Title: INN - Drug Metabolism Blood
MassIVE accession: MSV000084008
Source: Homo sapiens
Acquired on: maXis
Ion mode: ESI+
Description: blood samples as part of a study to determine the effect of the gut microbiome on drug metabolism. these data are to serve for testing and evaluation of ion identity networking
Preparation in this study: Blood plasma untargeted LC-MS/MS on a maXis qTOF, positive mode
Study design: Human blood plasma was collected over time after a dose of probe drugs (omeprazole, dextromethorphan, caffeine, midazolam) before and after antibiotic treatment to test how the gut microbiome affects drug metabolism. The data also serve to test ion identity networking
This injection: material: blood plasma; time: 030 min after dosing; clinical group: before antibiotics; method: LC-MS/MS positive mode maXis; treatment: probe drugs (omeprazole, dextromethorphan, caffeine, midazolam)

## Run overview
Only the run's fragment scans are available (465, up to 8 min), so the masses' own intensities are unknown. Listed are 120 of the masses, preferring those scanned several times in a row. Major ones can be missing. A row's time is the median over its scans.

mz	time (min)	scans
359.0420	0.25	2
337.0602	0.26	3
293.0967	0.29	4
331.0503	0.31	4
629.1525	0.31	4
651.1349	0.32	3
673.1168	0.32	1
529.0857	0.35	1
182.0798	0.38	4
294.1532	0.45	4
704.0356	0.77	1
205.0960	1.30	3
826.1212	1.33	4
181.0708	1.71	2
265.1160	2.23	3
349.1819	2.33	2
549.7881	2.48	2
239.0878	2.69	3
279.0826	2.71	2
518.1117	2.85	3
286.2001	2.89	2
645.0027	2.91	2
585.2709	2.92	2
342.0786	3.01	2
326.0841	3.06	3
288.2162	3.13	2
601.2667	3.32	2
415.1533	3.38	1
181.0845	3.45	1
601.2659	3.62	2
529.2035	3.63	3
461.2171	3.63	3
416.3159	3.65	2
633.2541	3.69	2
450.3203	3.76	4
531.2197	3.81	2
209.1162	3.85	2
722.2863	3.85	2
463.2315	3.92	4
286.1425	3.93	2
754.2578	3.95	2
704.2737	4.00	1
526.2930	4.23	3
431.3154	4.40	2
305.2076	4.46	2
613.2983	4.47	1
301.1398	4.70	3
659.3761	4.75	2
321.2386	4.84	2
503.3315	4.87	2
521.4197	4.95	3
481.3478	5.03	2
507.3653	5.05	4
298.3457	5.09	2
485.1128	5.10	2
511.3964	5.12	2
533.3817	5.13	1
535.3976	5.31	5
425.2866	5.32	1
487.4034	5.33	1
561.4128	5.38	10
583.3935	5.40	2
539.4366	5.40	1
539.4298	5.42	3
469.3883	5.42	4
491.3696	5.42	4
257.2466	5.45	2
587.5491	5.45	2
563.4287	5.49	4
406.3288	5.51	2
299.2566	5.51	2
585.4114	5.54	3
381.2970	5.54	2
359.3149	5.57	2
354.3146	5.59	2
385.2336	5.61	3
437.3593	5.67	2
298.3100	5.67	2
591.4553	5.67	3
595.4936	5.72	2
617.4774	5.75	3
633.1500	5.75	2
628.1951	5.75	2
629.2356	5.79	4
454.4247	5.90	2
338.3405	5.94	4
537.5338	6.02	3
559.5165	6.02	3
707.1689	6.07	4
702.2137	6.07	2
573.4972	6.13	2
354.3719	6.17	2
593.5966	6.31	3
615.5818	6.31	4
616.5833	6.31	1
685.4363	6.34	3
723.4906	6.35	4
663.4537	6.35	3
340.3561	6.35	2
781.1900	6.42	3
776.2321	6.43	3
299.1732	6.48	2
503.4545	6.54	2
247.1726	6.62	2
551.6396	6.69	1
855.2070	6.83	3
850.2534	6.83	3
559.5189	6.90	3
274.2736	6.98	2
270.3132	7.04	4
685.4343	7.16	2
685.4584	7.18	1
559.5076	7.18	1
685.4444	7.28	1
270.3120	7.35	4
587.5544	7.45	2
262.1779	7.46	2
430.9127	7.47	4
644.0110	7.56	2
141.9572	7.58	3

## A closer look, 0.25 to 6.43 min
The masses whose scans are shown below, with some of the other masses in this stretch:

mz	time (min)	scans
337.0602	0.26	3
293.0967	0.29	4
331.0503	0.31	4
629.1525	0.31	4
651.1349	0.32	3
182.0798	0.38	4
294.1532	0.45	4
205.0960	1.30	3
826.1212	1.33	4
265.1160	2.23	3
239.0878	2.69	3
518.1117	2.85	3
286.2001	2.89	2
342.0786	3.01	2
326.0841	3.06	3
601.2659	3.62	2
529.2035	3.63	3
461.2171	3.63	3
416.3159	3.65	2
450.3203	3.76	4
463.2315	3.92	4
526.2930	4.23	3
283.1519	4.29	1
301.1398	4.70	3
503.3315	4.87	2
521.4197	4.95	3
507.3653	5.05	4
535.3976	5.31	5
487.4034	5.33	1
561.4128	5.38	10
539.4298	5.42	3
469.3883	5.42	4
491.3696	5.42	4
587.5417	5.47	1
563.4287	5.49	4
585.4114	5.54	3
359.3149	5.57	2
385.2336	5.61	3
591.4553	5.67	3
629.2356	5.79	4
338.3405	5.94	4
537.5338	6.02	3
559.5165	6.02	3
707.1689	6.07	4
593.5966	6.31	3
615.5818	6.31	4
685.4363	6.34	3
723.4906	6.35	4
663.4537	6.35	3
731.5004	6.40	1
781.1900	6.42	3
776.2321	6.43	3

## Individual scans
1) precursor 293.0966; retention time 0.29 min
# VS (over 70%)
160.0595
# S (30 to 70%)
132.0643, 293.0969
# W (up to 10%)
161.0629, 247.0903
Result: Level 2: EDTA | C10H16N2O8 | [M+H]+ | O=C(O)CN(CCN(CC(=O)O)CC(=O)O)CC(=O)O. (Organic acids and derivatives / Carboxylic acids and derivatives).
Peak formulas, by exact mass: 293.0969 = C10H17N2O8+ (precursor); 247.0903 = C9H15N2O6+ loss of CH2O2; 160.0595 = C6H10NO4+ from *CCN(CC(=O)O)CC(=O)O; 132.0643 = C5H10NO3+

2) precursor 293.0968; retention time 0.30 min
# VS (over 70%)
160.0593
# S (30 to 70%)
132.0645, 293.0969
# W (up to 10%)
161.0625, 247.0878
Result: [M+H]+ of C10H16N2O8: EDTA, O=C(O)CN(CCN(CC(=O)O)CC(=O)O)CC(=O)O.
Peak formulas, by exact mass: 293.0969 = C10H17N2O8+ (precursor); 160.0593 = C6H10NO4+ from *CCN(CC(=O)O)CC(=O)O; 132.0645 = C5H10NO3+
Structure candidates for C10H16N2O8 [M+H]+, most likely first: 94% EDTA, O=C(O)CN(CCN(CC(=O)O)CC(=O)O)CC(=O)O; 6% none of these

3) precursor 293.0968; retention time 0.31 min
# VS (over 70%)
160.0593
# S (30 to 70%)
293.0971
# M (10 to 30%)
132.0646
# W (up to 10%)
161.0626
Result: [M+H]+ of C10H16N2O8: EDTA, O=C(O)CN(CCN(CC(=O)O)CC(=O)O)CC(=O)O. Likely class: Carboxylic acids and derivatives.
Peak formulas, by exact mass: 293.0971 = C10H17N2O8+ (precursor); 160.0593 = C6H10NO4+ from *CCN(CC(=O)O)CC(=O)O; 132.0646 = C5H10NO3+
Structure candidates for C10H16N2O8 [M+H]+, most likely first: 94% EDTA, O=C(O)CN(CCN(CC(=O)O)CC(=O)O)CC(=O)O; 6% none of these

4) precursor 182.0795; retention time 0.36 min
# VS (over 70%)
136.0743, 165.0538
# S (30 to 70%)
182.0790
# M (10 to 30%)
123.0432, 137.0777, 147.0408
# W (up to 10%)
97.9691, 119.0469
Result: C9H11NO3, seen as [M+H]+. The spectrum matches Tyrosine, NC(Cc1ccc(O)cc1)C(=O)O (MSI level 2). Compound class: Carboxylic acids and derivatives.
Peak formulas, by exact mass: 165.0538 = C9H9O3+ loss of NH3; 136.0743 = C8H10NO+ loss of CH2O2; 123.0432 = C7H7O2+ loss of C2H5NO

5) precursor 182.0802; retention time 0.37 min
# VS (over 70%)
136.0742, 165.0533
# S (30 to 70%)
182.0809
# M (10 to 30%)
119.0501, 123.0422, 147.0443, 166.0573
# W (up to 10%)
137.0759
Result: [M+H]+ of Tyrosine (C9H11NO3); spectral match. NC(Cc1ccc(O)cc1)C(=O)O.
Peak formulas, by exact mass: 182.0809 = C9H12NO3+ (precursor); 165.0533 = C9H9O3+ loss of NH3; 147.0443 = C9H7O2+ loss of H2O + NH3; 136.0742 = C8H10NO+ loss of CH2O2; 123.0422 = C7H7O2+ loss of C2H5NO; 119.0501 = C8H7O+ loss of CH5NO2

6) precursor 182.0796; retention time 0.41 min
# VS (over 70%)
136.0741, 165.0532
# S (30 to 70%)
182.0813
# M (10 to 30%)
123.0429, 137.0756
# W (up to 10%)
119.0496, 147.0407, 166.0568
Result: Level 2: Tyrosine | C9H11NO3 | [M+H]+ | c1cc(O)ccc1CC(N)C(=O)O. (Organic acids and derivatives / Carboxylic acids and derivatives).
Peak formulas, by exact mass: 182.0813 = C9H12NO3+ (precursor); 165.0532 = C9H9O3+ loss of NH3; 136.0741 = C8H10NO+ loss of CH2O2; 123.0429 = C7H7O2+ loss of C2H5NO; 119.0496 = C8H7O+ loss of CH5NO2

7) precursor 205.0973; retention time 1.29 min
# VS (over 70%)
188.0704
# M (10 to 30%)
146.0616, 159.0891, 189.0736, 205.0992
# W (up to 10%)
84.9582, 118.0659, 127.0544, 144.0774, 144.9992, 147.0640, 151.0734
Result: Tryptophan, C11H12N2O2, [M+H]+, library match (level 2). SMILES NC(Cc1c[nH]c2ccccc12)C(=O)O Alternative with the same formula: O=C(O)CNCc1c[nH]c2ccccc12.
Peak formulas, by exact mass: 205.0992 = C11H13N2O2+ (precursor); 188.0704 = C11H10NO2+ loss of NH3; 146.0616 = C9H8NO+ loss of C2H5NO; 118.0659 = C8H8N+ loss of C3H5NO2

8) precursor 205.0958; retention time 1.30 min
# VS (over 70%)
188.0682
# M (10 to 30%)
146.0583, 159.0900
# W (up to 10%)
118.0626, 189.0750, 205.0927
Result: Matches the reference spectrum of Tryptophan. Formula C11H12N2O2, ion [M+H]+, structure NC(Cc1c[nH]c2ccccc12)C(=O)O. Ambiguous: O=C(O)CNCc1c[nH]c2ccccc12 fits too.
Peak formulas, by exact mass: 159.0900 = C10H11N2+ loss of CH2O2; 146.0583 = C9H8NO+ loss of C2H5NO

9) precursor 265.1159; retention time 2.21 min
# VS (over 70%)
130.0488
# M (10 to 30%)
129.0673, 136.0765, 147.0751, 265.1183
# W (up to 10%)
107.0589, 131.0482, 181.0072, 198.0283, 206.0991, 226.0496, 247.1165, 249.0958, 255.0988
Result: [M+H]+ of C13H16N2O4. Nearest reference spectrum Phenylacetylglutamine, NC(=O)CCC(NC(=O)Cc1ccccc1)C(=O)O; the fit is partial, so an isomer is as likely. Compound class: Organic acids and derivatives / Carboxylic acids and derivatives.
Peak formulas, by exact mass: 265.1183 = C13H17N2O4+ (precursor); 147.0751 = C5H11N2O3+; 136.0765 = C8H10NO+; 130.0488 = C5H8NO3+; 129.0673 = C5H9N2O2+

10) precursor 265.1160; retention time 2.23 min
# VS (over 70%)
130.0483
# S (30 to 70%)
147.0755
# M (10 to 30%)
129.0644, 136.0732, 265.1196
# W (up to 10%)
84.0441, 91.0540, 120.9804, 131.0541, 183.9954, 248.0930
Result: Putatively Phenylacetylglutamine (C13H16N2O4, [M+H]+): NC(=O)CCC(NC(=O)Cc1ccccc1)C(=O)O. Compound class: Carboxylic acids and derivatives.
Peak formulas, by exact mass: 265.1196 = C13H17N2O4+ (precursor); 248.0930 = C13H14NO4+ loss of NH3; 147.0755 = C5H11N2O3+ from *NC(CCC(N)=O)C(=O)O; 130.0483 = C5H8NO3+ from *C(CCC(N)=O)C(=O)O; 129.0644 = C5H9N2O2+; 91.0540 = C7H7+ benzyl/tropylium; 84.0441 = C4H6NO+

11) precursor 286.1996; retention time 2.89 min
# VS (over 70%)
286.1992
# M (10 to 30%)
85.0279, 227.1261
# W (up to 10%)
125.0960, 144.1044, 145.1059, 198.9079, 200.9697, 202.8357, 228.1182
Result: Ion formula C15H28NO4+; adduct and structure open. Likely class: Fatty Acyls.
Peak formulas, by exact mass: 286.1992 = C15H28NO4+ (precursor); 227.1261 = C12H19O4+ loss of C3H9N; 125.0960 = C8H13O+; 85.0279 = C4H5O2+

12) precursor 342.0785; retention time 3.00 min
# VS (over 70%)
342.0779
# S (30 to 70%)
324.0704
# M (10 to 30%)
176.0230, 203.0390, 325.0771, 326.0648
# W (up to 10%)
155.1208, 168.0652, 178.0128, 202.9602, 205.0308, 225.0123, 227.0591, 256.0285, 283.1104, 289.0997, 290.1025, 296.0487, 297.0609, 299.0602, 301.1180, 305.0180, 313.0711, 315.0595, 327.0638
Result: Formula C18H13ClFN3O, ion [M+H]+. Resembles alpha-Hydroxymidazolam (OCc1ncc2n1-c1ccc(Cl)cc1C(c1ccccc1F)=NC2) but not peak for peak; possibly an isomer.
Peak formulas, by exact mass: 342.0779 = C18H14ClFN3O+ (precursor); 324.0704 = C18H12ClFN3+ loss of H2O; 297.0609 = C17H11ClFN2+ loss of CH3NO

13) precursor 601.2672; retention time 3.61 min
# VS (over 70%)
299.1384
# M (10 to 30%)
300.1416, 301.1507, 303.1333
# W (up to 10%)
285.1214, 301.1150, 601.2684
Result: Ion formula C33H37N4O7+; adduct and structure open. Likely class: Tetrapyrroles and derivatives.
Peak formulas, by exact mass: 601.2684 = C33H37N4O7+ (precursor); 301.1507 = C12H21N4O5+

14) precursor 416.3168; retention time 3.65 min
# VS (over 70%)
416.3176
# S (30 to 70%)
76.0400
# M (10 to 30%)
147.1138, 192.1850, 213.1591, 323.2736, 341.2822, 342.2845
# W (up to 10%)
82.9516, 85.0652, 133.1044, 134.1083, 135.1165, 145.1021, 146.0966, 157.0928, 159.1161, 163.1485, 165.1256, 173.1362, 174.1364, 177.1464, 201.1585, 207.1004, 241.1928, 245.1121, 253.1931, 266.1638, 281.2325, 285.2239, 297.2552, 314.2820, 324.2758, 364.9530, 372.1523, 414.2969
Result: Ion formula C26H42NO3+; adduct and structure open. Likely class: Steroids and steroid derivatives.
Peak formulas, by exact mass: 416.3176 = C26H42NO3+ (precursor); 341.2822 = C24H37O+ loss of C2H5NO2; 323.2736 = C24H35+ loss of C2H7NO3; 297.2552 = C22H33+; 285.2239 = C20H29O+; 253.1931 = C19H25+; 241.1928 = C18H25+; 207.1004 = C12H15O3+; 177.1464 = C9H21O3+; 165.1256 = C11H17O+; 163.1485 = C12H19+; 159.1161 = C12H15+; 146.0966 = C10H12N+; 145.1021 = C11H13+; 135.1165 = C10H15+; 85.0652 = C5H9O+; 76.0400 = C2H6NO2+
Structure candidates for C26H43NO4 [M+H-H2O]+, most likely first: 20% Glycolithocholic acid, CC(CCC(=O)NCC(=O)O)C1CCC2C3CCC4CC(O)CCC4(C)C3CCC12C; 80% none of these

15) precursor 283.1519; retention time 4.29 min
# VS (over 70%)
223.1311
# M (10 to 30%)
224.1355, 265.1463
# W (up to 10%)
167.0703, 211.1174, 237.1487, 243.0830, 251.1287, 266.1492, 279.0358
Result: C15H23O5+; most likely C15H22O5 as [M+H]+. No structure assigned.
Peak formulas, by exact mass: 265.1463 = C15H21O4+ loss of H2O; 251.1287 = C14H19O4+ loss of CH4O; 237.1487 = C14H21O3+ loss of CH2O2; 223.1311 = C13H19O3+ loss of C2H4O2; 167.0703 = C9H11O3+

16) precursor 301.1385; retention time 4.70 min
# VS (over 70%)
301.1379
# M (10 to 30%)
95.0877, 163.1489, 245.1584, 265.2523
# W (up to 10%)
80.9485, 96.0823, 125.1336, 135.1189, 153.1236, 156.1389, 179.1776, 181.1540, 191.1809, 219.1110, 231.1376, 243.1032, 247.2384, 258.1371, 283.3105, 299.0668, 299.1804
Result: Best ion formula, uncertain: C16H22NaO4+. A better scan would help confirm this.

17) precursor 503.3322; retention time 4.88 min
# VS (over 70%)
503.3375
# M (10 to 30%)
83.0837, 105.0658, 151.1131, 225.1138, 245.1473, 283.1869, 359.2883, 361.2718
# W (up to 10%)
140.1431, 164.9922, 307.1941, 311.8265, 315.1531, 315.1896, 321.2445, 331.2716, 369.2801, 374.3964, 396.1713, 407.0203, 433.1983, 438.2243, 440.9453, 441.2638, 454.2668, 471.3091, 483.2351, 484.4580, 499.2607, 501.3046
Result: Formula candidates: C25H47N2O8+ 0.14. Neutral losses: CH4O to 471.3091. Low-mass fragments fit 140.1431 C9H18N+, 83.0837 C6H11+.

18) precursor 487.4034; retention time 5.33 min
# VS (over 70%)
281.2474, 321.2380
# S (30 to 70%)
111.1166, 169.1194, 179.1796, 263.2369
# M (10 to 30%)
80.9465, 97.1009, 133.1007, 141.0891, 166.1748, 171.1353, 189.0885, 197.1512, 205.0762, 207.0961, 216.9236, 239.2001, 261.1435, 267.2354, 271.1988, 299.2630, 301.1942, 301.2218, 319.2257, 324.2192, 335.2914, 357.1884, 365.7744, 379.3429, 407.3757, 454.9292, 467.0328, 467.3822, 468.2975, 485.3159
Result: Best ion formula, uncertain: C28H55O6+. A better scan would help confirm this. Much of the strong signal is not assigned to this ion.

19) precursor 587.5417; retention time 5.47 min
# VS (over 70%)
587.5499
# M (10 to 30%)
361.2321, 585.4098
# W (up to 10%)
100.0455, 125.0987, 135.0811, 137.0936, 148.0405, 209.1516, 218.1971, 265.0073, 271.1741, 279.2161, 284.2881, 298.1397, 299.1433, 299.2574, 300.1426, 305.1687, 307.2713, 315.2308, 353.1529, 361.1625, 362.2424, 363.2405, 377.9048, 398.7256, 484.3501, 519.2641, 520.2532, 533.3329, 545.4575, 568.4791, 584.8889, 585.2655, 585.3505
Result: Best ion formula, uncertain: C36H72N2NaO2+. This ion alone may not settle the call.

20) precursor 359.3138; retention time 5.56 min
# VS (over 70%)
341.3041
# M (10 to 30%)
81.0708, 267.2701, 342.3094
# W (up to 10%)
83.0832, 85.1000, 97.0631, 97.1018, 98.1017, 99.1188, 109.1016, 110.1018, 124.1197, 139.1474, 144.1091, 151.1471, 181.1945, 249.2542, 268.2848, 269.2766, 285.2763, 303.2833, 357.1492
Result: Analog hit: Ceratodictyol | CCCCCCCCCCC(O)C=CCCCOCC(O)CO | [M+H]+ | delta +28.0313 | +C2H4. Ion C21H43O4+, neutral C21H42O4. The formula is firmer than the structure.
Peak formulas, by exact mass: 341.3041 = C21H41O3+ loss of H2O; 285.2763 = C18H37O2+ loss of C3H6O2; 267.2701 = C18H35O+ loss of C3H8O3; 151.1471 = C11H19+; 139.1474 = C10H19+; 109.1016 = C8H13+; 97.1018 = C7H13+; 85.1000 = C6H13+; 81.0708 = C6H9+

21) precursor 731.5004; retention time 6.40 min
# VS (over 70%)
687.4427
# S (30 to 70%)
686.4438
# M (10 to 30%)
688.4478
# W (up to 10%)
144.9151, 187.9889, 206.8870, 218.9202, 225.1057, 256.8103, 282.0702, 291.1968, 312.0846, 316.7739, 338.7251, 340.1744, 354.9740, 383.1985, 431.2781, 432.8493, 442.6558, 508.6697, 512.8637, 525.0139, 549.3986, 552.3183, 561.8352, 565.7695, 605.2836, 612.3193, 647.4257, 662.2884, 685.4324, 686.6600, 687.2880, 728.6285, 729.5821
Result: Best ion formula, uncertain: C41H73NaO7P+. This ion alone may not settle the call.
Peak formulas, by exact mass: 687.4427 = C38H65NaO7P+ loss of C3H8; 549.3986 = C31H59NaO4P+; 291.1968 = C18H27O3+

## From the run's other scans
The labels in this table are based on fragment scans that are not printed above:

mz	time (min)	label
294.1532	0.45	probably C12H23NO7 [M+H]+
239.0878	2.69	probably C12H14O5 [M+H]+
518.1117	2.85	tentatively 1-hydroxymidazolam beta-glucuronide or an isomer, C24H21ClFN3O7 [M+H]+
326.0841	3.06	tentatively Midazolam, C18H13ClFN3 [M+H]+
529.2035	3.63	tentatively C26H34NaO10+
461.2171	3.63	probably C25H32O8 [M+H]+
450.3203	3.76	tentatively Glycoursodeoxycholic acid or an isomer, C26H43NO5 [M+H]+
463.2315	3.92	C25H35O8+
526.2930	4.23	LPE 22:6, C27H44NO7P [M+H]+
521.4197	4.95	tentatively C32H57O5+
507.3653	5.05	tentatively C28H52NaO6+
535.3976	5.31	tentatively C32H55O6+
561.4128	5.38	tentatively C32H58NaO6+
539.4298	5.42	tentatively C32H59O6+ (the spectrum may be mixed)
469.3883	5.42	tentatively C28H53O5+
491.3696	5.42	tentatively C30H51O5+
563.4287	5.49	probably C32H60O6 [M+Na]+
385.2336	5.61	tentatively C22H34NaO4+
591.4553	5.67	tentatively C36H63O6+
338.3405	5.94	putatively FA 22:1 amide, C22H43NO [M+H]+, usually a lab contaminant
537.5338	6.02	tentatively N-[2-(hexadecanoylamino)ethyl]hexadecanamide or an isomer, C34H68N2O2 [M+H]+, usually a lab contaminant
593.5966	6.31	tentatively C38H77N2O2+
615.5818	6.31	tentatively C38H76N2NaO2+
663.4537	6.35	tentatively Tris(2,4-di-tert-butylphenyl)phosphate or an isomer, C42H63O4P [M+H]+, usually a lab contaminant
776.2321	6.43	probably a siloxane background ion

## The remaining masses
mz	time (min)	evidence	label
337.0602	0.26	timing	probably [M+2Na-H]+ of the molecule that gives 293.0967 (putatively EDTA), usually a lab contaminant
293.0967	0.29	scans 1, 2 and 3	putatively EDTA, C10H16N2O8 [M+H]+, usually a lab contaminant
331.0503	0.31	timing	probably [M+K]+ of the molecule that gives 293.0967 (putatively EDTA), usually a lab contaminant
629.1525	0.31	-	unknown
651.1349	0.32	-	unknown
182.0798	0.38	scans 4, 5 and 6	putatively Tyrosine, C9H11NO3 [M+H]+
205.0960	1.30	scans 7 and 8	putatively Tryptophan or an isomer, C11H12N2O2 [M+H]+
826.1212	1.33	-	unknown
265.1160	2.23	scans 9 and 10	putatively Phenylacetylglutamine, C13H16N2O4 [M+H]+
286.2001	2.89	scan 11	C15H28NO4+
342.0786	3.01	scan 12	tentatively alpha-Hydroxymidazolam or an isomer, C18H13ClFN3O [M+H]+
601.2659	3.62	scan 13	C33H37N4O7+
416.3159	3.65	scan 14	C26H42NO3+
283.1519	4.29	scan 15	probably C15H22O5 [M+H]+
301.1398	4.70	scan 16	tentatively C16H22NaO4+
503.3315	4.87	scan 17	unknown
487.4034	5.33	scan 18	tentatively C28H55O6+ (the spectrum may be mixed)
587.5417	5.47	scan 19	tentatively C36H72N2NaO2+
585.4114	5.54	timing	probably [M+2Na-H]+ of the molecule that gives 563.4287 (C32H60O6)
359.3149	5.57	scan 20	probably C21H42O4 [M+H]+
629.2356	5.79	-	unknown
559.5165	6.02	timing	probably [M+Na]+ of the molecule that gives 537.5338 (tentatively N-[2-(hexadecanoylamino)ethyl]hexadecanamide or an isomer), usually a lab contaminant
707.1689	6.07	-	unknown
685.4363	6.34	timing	probably [M+Na]+ of the molecule that gives 663.4537 (tentatively Tris(2,4-di-tert-butylphenyl)phosphate or an isomer), usually a lab contaminant
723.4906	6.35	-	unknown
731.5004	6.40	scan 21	tentatively C41H73NaO7P+
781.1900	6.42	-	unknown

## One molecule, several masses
- At 0.29 min, 3 masses probably come from one molecule, putatively EDTA (C10H16N2O8), usually a lab contaminant: 293.0967 [M+H]+, 331.0503 [M+K]+ and 337.0602 [M+2Na-H]+.
- At 5.49 min, 2 masses probably come from one molecule, C32H60O6: 563.4287 [M+Na]+ and 585.4114 [M+2Na-H]+.
- At 6.02 min, 2 masses probably come from one molecule, tentatively N-[2-(hexadecanoylamino)ethyl]hexadecanamide or an isomer (C34H68N2O2), usually a lab contaminant: 537.5338 [M+H]+ and 559.5165 [M+Na]+.
- At 6.35 min, 2 masses probably come from one molecule, tentatively Tris(2,4-di-tert-butylphenyl)phosphate or an isomer (C42H63O4P), usually a lab contaminant: 663.4537 [M+H]+ and 685.4363 [M+Na]+.